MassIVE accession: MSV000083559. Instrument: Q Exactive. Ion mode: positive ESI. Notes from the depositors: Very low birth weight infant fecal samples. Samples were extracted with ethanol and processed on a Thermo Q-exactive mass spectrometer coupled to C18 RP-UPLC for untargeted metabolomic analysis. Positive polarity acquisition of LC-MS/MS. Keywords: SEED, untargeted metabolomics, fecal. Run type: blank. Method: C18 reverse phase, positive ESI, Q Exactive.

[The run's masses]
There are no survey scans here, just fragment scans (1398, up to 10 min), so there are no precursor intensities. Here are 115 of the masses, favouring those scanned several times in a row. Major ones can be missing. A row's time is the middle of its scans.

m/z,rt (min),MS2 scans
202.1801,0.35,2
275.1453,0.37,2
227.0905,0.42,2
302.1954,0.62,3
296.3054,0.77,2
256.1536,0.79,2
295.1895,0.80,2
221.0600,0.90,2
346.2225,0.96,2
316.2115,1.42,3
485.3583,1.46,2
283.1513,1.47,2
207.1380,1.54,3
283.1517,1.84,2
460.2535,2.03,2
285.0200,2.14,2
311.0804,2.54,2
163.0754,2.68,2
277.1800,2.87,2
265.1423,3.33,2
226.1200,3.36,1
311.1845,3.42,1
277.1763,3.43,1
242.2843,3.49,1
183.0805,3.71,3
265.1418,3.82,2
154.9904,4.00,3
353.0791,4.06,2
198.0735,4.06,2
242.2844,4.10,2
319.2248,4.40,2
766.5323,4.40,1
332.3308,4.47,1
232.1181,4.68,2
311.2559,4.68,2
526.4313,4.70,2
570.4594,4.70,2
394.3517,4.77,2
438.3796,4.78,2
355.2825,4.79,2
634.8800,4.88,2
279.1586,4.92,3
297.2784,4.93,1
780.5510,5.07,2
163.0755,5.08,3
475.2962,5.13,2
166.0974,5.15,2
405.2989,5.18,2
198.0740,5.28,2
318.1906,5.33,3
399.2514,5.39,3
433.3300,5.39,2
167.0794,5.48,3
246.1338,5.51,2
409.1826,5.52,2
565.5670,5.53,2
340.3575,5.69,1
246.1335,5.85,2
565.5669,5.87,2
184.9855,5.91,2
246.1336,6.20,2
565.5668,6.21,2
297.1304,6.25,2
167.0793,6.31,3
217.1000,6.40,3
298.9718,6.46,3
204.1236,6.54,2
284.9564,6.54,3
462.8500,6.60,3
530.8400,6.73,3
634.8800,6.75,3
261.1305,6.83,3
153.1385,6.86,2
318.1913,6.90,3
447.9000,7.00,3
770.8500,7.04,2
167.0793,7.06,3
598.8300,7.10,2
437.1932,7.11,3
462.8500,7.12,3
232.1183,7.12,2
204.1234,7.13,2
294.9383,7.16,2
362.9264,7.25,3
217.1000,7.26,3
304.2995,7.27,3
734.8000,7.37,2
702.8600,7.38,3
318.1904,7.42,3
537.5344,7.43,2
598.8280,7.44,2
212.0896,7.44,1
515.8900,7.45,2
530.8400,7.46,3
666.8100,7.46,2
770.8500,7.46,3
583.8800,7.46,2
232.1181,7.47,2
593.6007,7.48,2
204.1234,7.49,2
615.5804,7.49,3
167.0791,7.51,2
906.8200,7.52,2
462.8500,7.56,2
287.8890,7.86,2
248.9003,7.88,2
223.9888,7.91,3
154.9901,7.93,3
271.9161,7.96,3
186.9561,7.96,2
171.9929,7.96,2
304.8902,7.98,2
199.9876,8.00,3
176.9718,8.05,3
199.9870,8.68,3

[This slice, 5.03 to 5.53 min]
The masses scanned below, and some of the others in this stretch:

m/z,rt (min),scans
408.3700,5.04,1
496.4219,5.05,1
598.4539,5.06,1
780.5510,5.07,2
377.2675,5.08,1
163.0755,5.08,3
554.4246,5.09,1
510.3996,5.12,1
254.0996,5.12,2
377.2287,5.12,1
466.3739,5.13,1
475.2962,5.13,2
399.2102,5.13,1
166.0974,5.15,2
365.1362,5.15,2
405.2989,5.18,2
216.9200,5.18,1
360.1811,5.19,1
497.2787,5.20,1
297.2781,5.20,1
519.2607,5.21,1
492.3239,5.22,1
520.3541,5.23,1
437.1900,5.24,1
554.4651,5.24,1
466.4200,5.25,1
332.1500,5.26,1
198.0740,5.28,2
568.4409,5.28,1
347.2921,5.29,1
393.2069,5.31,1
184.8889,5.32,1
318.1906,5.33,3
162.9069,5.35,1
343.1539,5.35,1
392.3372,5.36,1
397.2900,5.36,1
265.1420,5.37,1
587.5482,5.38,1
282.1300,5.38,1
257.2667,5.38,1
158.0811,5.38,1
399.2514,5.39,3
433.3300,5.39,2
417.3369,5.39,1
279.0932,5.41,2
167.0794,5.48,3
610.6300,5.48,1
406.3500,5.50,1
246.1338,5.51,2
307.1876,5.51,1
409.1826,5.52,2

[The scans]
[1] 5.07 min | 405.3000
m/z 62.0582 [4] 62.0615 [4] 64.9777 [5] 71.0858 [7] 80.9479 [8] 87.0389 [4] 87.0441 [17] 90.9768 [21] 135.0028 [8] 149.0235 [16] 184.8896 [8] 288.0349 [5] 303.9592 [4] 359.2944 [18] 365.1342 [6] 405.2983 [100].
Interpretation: Ion formula probably C25H41O4+.

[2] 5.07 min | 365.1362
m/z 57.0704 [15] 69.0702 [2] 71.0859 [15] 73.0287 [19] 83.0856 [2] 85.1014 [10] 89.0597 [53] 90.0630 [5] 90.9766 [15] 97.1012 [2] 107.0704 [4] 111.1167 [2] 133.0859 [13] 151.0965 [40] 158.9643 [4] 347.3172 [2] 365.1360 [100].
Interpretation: [M+Na]+ of C20H22O5; best candidate, uncertain: Di(propylene glycol) dibenzoate, CC(COCC(C)OC(=O)c1ccccc1)OC(=O)c1ccccc1. Class: Benzene and substituted derivatives. Another ion of the same compound would help confirm this.
Peaks:
m/z 57.0704 C4H9+
m/z 71.0859 C5H11+
m/z 73.0287 C3H5O2+
m/z 83.0856 C6H11+
m/z 85.1014 C6H13+
m/z 107.0704 C4H11O3+
m/z 151.0965 C6H15O4+
m/z 365.1360 precursor

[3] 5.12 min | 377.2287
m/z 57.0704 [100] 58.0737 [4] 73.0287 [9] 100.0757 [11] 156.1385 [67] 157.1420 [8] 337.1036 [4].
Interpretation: Ion formula probably C29H29+. Possibly formed in the source.
Peaks:
m/z 57.0704 C4H9+

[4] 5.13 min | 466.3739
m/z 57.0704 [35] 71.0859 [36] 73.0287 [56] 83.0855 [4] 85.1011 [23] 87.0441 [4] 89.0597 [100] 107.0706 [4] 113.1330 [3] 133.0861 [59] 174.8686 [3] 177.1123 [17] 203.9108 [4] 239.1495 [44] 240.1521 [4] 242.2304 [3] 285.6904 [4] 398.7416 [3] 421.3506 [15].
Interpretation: C24H52NO7+; most likely C24H48O7 as [M+NH4]+. No structure assigned. A better scan would help confirm this.
Ranked candidates for C24H48O7 [M+NH4]+:
CCCCCCCCCCCCCC(=O)OCCOCCOCCOCCOCCO 31%
something else 69%
Peaks:
m/z 57.0704 C4H9+
m/z 71.0859 C5H11+
m/z 73.0287 C3H5O2+
m/z 85.1011 C6H13+
m/z 239.1495 C10H23O6+
m/z 421.3506 C23H49O6+ loss of CH3NO

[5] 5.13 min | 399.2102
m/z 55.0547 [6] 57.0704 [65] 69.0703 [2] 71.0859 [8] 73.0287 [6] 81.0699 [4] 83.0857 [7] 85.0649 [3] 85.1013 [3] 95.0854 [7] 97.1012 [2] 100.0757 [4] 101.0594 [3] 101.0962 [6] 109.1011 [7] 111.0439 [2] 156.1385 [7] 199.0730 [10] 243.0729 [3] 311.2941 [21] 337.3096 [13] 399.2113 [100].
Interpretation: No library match. No confident formula. Low-mass fragments fit 109.1011 C8H13+, 95.0854 C7H11+, 83.0857 C6H11+, 81.0699 C6H9+, 73.0287 C3H5O2+, 71.0859 C5H11+, 57.0704 C4H9+, 55.0547 C4H7+.

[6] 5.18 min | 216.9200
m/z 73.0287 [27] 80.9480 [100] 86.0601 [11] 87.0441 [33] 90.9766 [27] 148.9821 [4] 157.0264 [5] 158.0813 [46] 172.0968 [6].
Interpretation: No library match. No confident formula.

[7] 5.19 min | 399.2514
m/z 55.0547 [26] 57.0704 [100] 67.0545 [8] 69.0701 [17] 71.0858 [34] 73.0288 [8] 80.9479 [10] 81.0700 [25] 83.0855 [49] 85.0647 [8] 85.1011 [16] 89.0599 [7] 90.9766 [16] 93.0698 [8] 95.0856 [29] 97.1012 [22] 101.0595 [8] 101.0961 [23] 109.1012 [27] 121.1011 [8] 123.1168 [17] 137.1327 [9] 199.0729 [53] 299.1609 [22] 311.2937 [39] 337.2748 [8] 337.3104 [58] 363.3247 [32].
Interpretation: [M+H]+ of C18H39O7P, probably Tri(butoxyethyl)phosphate, CCCCOCCOP(=O)(OCCOCCCC)OCCOCCCC.
Ranked candidates for C18H39O7P [M+H]+:
Tri(butoxyethyl)phosphate, CCCCOCCOP(=O)(OCCOCCCC)OCCOCCCC 81%
something else 19%
Peaks:
m/z 55.0547 C4H7+
m/z 57.0704 C4H9+ (*CCCC)
m/z 67.0545 C5H7+
m/z 69.0701 C5H9+
m/z 71.0858 C5H11+
m/z 73.0288 C3H5O2+
m/z 81.0700 C6H9+
m/z 83.0855 C6H11+
m/z 85.0647 C5H9O+
m/z 85.1011 C6H13+
m/z 89.0599 C4H9O2+
m/z 93.0698 C7H9+
m/z 95.0856 C7H11+
m/z 97.1012 C7H13+
m/z 101.0595 C5H9O2+
m/z 101.0961 C6H13O+ (*CCOCCCC)
m/z 109.1012 C8H13+
m/z 121.1011 C9H13+
m/z 123.1168 C9H15+
m/z 137.1327 C10H17+
m/z 199.0729 C6H16O5P+
m/z 299.1609 C12H28O6P+ (*OP(=O)(OCCOCCCC)OCCOCCCC)

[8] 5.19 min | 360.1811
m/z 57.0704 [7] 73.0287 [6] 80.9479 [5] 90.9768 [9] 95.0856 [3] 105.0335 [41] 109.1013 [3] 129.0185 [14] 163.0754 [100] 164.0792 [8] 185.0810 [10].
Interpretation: [M+NH4]+ of C20H22O5; best candidate, uncertain: Di(propylene glycol) dibenzoate, CC(COCC(C)OC(=O)c1ccccc1)OC(=O)c1ccccc1. Class: Benzene and substituted derivatives.
Ranked candidates for C20H22O5 [M+NH4]+:
Di(propylene glycol) dibenzoate, CC(COCC(C)OC(=O)c1ccccc1)OC(=O)c1ccccc1 60%
2-(2-benzoyloxypropoxy)propyl benzoate, CC(COC(=O)c1ccccc1)OCC(C)OC(=O)c1ccccc1 14%
2-(1-benzoyloxypropan-2-yloxy)propyl benzoate, CC(COC(=O)c1ccccc1)OC(C)COC(=O)c1ccccc1 6%
3-(3-benzoyloxypropoxy)propyl benzoate, O=C(OCCCOCCCOC(=O)c1ccccc1)c1ccccc1 4%
something else 16%
Peaks:
m/z 57.0704 C4H9+
m/z 73.0287 C3H5O2+
m/z 105.0335 C7H5O+
m/z 129.0185 C5H5O4+
m/z 163.0754 C10H11O2+
m/z 185.0810 C9H13O4+

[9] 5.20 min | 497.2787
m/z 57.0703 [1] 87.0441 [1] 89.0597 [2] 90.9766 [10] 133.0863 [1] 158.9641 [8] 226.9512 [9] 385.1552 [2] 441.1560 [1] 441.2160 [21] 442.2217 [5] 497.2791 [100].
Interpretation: Composition C28H43NaO4P+; not identified further. Another ion of the same compound would help confirm this.

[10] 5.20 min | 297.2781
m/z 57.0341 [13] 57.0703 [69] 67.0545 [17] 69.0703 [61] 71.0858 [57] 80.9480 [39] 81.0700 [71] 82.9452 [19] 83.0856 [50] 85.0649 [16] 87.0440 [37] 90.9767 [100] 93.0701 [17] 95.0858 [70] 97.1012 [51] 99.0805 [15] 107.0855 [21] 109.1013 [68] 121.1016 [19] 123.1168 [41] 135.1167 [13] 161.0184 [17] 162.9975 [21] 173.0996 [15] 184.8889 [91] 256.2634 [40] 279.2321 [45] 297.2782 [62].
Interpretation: C19H37O2+; most likely C19H36O2 as [M+H]+. No structure assigned.
Peaks:
m/z 57.0341 C3H5O+
m/z 57.0703 C4H9+
m/z 67.0545 C5H7+
m/z 69.0703 C5H9+
m/z 71.0858 C5H11+
m/z 81.0700 C6H9+
m/z 83.0856 C6H11+
m/z 85.0649 C5H9O+
m/z 87.0440 C4H7O2+
m/z 93.0701 C7H9+
m/z 95.0858 C7H11+
m/z 97.1012 C7H13+
m/z 99.0805 C6H11O+
m/z 107.0855 C8H11+
m/z 109.1013 C8H13+
m/z 121.1016 C9H13+
m/z 123.1168 C9H15+
m/z 135.1167 C10H15+
m/z 297.2782 precursor

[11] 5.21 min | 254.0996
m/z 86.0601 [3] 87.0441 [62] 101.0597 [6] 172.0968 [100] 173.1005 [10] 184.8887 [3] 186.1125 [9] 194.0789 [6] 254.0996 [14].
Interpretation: [M+Na]+ of C10H17NO5; best candidate, uncertain: 2-[acetyl(2-acetyloxyethyl)amino]ethyl acetate, CC(=O)OCCN(CCOC(C)=O)C(C)=O. Class: Carboxylic acids and derivatives.
Ranked candidates for C10H17NO5 [M+Na]+:
2-[acetyl(2-acetyloxyethyl)amino]ethyl acetate, CC(=O)OCCN(CCOC(C)=O)C(C)=O 65%
something else 35%
Peaks:
m/z 87.0441 C4H7O2+
m/z 101.0597 C5H9O2+
m/z 172.0968 C8H14NO3+ loss of C2H3NaO2
m/z 186.1125 C9H16NO3+ loss of CHNaO2
m/z 194.0789 C8H13NNaO3+ loss of C2H4O2
m/z 254.0996 precursor

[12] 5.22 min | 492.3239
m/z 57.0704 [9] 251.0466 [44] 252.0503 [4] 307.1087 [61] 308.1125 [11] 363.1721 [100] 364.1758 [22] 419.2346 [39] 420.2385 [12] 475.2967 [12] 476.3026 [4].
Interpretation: [M+NH4]+ of C28H43O4P; best candidate, uncertain: bis(2,4-ditert-butylphenyl) hydrogen phosphate, CC(C)(C)c1ccc(OP(=O)(O)Oc2ccc(C(C)(C)C)cc2C(C)(C)C)c(C(C)(C)C)c1. Class: Organic phosphoric acids and derivatives.
Ranked candidates for C28H43O4P [M+NH4]+:
bis(2,4-ditert-butylphenyl) hydrogen phosphate, CC(C)(C)c1ccc(OP(=O)(O)Oc2ccc(C(C)(C)C)cc2C(C)(C)C)c(C(C)(C)C)c1 64%
bis(2,6-ditert-butylphenyl) hydrogen phosphate, CC(C)(C)c1cccc(C(C)(C)C)c1OP(=O)(O)Oc1c(C(C)(C)C)cccc1C(C)(C)C 4%
bis(3,5-ditert-butylphenyl) hydrogen phosphate, CC(C)(C)c1cc(OP(=O)(O)Oc2cc(C(C)(C)C)cc(C(C)(C)C)c2)cc(C(C)(C)C)c1 3%
something else 29%
Peaks:
m/z 57.0704 C4H9+
m/z 251.0466 C12H12O4P+
m/z 307.1087 C16H20O4P+
m/z 363.1721 C20H28O4P+
m/z 419.2346 C24H36O4P+ loss of C4H11N
m/z 475.2967 C28H44O4P+ loss of NH3

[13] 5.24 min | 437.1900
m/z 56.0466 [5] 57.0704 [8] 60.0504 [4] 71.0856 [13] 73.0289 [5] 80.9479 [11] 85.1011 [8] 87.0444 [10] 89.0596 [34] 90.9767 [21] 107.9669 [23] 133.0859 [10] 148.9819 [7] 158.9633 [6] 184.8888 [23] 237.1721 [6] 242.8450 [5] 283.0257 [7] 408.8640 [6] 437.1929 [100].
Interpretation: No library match. No confident formula. Low-mass fragments fit 89.0596 C4H9O2+, 87.0444 C4H7O2+, 85.1011 C6H13+, 73.0289 C3H5O2+, 71.0856 C5H11+, 57.0704 C4H9+.

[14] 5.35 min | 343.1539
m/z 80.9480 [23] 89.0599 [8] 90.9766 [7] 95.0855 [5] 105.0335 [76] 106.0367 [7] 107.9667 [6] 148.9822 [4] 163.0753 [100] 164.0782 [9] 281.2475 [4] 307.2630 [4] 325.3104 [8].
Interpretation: [M+H]+ of C20H22O5; best candidate, uncertain: Di(propylene glycol) dibenzoate, CC(COCC(C)OC(=O)c1ccccc1)OC(=O)c1ccccc1. Class: Benzene and substituted derivatives.
Ranked candidates for C20H22O5 [M+H]+:
Di(propylene glycol) dibenzoate, CC(COCC(C)OC(=O)c1ccccc1)OC(=O)c1ccccc1 58%
2-(2-benzoyloxypropoxy)propyl benzoate, CC(COC(=O)c1ccccc1)OCC(C)OC(=O)c1ccccc1 11%
3-(3-benzoyloxypropoxy)propyl benzoate, O=C(OCCCOCCCOC(=O)c1ccccc1)c1ccccc1 10%
2-(1-benzoyloxypropan-2-yloxy)propyl benzoate, CC(COC(=O)c1ccccc1)OC(C)COC(=O)c1ccccc1 9%
something else 12%
Peaks:
m/z 95.0855 C7H11+
m/z 105.0335 C7H5O+
m/z 163.0753 C10H11O2+

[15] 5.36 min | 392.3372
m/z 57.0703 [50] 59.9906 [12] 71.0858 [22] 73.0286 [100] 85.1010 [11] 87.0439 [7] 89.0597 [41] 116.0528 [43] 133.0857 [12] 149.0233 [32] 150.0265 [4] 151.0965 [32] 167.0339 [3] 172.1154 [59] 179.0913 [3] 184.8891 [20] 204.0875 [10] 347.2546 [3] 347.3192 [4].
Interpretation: C21H46NO5+; most likely C21H42O5 as [M+NH4]+. No structure assigned.
Ranked candidates for C21H42O5 [M+NH4]+:
CCCCCCCCCCCCCCOCCOCCOCCOC=O (in silico) 17%
something else 83%
Peaks:
m/z 57.0703 C4H9+
m/z 71.0858 C5H11+
m/z 73.0286 C3H5O2+
m/z 85.1010 C6H13+
m/z 87.0439 C4H7O2+
m/z 151.0965 C6H15O4+

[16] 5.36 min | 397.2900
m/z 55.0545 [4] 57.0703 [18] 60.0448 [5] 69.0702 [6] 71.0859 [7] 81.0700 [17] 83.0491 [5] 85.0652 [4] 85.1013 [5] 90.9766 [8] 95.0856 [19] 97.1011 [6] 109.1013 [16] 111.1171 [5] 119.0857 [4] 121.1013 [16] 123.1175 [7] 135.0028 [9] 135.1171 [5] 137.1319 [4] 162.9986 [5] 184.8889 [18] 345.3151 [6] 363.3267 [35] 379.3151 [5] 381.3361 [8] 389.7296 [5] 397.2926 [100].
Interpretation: Elutes with scan 15, and together they fit one molecule, C21H42O5, as [M+NH4]+ there and [M+Na]+ here. The ion is then C21H42NaO5+.
Peaks:
m/z 55.0545 C4H7+
m/z 57.0703 C4H9+
m/z 69.0702 C5H9+
m/z 71.0859 C5H11+
m/z 81.0700 C6H9+
m/z 83.0491 C5H7O+
m/z 85.0652 C5H9O+
m/z 85.1013 C6H13+
m/z 95.0856 C7H11+
m/z 97.1011 C7H13+
m/z 109.1013 C8H13+
m/z 111.1171 C8H15+
m/z 119.0857 C9H11+
m/z 121.1013 C9H13+
m/z 123.1175 C9H15+
m/z 135.1171 C10H15+
m/z 137.1319 C10H17+
m/z 397.2926 precursor

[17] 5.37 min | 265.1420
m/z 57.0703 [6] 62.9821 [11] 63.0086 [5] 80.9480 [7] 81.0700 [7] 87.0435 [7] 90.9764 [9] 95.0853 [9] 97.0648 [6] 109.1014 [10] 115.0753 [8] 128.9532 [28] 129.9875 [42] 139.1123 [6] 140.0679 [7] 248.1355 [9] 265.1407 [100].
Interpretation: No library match. No confident formula. Low-mass fragments fit 139.1123 C9H15O+, 109.1014 C8H13+, 95.0853 C7H11+, 87.0435 C4H7O2+, 81.0700 C6H9+, 57.0703 C4H9+.

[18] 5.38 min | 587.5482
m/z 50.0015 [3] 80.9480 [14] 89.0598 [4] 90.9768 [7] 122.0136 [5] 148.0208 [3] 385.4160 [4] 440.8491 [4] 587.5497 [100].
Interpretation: Likely inorganic or metal-containing ion. A better scan would help confirm this.

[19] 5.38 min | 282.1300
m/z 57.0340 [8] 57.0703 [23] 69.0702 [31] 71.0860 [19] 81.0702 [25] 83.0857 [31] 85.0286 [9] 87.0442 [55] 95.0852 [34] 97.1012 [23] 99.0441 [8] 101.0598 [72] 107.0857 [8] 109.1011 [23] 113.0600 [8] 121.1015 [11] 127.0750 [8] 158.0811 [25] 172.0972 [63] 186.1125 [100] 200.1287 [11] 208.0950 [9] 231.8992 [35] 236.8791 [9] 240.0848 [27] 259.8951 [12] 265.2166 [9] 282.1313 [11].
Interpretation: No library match. No confident formula. Low-mass fragments fit 121.1015 C9H13+, 109.1011 C8H13+, 107.0857 C8H11+, 97.1012 C7H13+, 95.0852 C7H11+, 87.0442 C4H7O2+, 85.0286 C4H5O2+, 83.0857 C6H11+, 81.0702 C6H9+, 71.0860 C5H11+, 69.0702 C5H9+, 57.0703 C4H9+, 57.0340 C3H5O+.

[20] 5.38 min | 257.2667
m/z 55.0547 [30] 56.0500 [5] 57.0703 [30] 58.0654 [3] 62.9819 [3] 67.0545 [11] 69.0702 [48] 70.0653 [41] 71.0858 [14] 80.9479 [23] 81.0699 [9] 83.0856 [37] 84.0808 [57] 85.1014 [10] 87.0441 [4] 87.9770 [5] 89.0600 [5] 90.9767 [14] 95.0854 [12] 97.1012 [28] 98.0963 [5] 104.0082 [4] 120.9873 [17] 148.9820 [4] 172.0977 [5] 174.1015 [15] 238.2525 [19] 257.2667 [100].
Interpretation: Ion formula probably C16H34NO+. The selected precursor is its M+1 isotope peak.

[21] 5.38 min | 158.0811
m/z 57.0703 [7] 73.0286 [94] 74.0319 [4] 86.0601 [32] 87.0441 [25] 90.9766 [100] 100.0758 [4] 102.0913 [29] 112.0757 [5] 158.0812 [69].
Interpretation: Ion formula probably C7H12NO3+.
Peaks:
m/z 57.0703 C4H9+
m/z 73.0286 C3H5O2+ loss of C4H7NO
m/z 86.0601 C4H8NO+ loss of C3H4O2
m/z 87.0441 C4H7O2+ loss of C3H5NO
m/z 100.0758 C5H10NO+ loss of C2H2O2
m/z 102.0913 C5H12NO+ loss of C2O2
m/z 112.0757 C6H10NO+ loss of CH2O2
m/z 158.0812 precursor

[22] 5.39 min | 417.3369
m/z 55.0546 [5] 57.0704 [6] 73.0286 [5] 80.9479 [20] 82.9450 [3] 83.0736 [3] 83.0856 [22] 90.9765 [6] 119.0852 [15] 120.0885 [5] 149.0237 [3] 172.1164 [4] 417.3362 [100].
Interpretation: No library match. No confident formula. Low-mass fragments fit 119.0852 C9H11+, 83.0856 C6H11+, 73.0286 C3H5O2+, 57.0704 C4H9+, 55.0546 C4H7+.

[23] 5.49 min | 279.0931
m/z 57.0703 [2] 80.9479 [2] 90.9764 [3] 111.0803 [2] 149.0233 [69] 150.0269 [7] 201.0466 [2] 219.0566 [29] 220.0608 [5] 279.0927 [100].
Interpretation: Ion formula probably C18H16OP+.

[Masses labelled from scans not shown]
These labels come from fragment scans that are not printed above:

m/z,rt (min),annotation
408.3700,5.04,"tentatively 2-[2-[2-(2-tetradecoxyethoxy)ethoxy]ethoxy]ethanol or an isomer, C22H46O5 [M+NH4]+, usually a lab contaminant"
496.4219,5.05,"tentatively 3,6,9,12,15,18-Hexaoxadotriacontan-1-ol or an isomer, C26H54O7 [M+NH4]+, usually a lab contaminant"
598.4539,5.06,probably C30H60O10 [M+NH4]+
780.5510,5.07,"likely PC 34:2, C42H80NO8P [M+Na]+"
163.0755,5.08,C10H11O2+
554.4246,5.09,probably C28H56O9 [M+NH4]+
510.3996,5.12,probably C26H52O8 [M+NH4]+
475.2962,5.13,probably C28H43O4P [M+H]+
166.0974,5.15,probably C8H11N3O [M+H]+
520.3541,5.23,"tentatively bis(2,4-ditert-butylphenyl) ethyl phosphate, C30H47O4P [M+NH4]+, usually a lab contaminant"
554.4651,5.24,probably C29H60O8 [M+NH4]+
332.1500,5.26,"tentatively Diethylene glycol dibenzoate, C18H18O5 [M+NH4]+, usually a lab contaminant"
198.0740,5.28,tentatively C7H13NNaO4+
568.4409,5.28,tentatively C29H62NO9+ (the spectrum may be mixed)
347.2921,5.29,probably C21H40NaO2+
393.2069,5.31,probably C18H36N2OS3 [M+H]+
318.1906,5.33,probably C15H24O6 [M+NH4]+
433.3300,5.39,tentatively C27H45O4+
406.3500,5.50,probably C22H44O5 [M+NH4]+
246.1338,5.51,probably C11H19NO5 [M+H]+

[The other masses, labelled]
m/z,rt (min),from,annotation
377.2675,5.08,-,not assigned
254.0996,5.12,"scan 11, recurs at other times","tentatively 2-[acetyl(2-acetyloxyethyl)amino]ethyl acetate, C10H17NO5 [M+Na]+, usually a lab contaminant (perhaps background, or a peak's tail)"
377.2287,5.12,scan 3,tentatively C29H29+
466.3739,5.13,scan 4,probably C24H48O7 [M+NH4]+
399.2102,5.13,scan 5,not assigned
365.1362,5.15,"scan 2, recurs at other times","tentatively Di(propylene glycol) dibenzoate, C20H22O5 [M+Na]+, usually a lab contaminant (perhaps background, or a peak's tail)"
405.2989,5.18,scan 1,tentatively C25H41O4+
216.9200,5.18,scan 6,not assigned
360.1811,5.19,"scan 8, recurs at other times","tentatively Di(propylene glycol) dibenzoate, C20H22O5 [M+NH4]+, usually a lab contaminant (perhaps background, or a peak's tail)"
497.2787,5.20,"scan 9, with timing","probably [M+Na]+ of the molecule that gives 492.3239 (C28H43O4P), usually a lab contaminant"
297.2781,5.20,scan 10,probably C19H36O2 [M+H]+
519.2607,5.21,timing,"probably [M+2Na-H]+ of the molecule that gives 492.3239 (C28H43O4P), usually a lab contaminant"
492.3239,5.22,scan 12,"tentatively bis(2,4-ditert-butylphenyl) hydrogen phosphate, C28H43O4P [M+NH4]+, usually a lab contaminant"
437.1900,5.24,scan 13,not assigned
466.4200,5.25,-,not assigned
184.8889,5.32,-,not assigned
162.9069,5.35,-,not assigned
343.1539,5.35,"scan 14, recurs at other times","tentatively Di(propylene glycol) dibenzoate, C20H22O5 [M+H]+, usually a lab contaminant (perhaps background, or a peak's tail)"
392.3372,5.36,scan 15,probably C21H42O5 [M+NH4]+
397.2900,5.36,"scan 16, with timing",probably [M+Na]+ of the molecule that gives 392.3372 (C21H42O5)
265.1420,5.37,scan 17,not assigned
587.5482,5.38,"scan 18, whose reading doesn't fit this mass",not assigned
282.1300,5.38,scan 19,not assigned
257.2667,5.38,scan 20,perhaps an isotope peak of C16H34NO+
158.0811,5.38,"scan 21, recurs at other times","tentatively C7H12NO3+ (perhaps background, or a peak's tail)"
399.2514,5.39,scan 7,"likely Tri(butoxyethyl)phosphate, C18H39O7P [M+H]+, usually a lab contaminant"
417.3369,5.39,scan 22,not assigned
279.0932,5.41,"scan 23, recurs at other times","tentatively C18H16OP+ (perhaps background, or a peak's tail)"
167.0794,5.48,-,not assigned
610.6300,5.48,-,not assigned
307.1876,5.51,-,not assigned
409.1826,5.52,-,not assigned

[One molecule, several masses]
- At 5.22 min, 3 masses probably come from one molecule, tentatively bis(2,4-ditert-butylphenyl) hydrogen phosphate (C28H43O4P), usually a lab contaminant: 492.3239 [M+NH4]+, 497.2787 [M+Na]+ and 519.2607 [M+2Na-H]+.
- At 5.36 min, 2 masses probably come from one molecule, C21H42O5: 392.3372 [M+NH4]+ and 397.2900 [M+Na]+.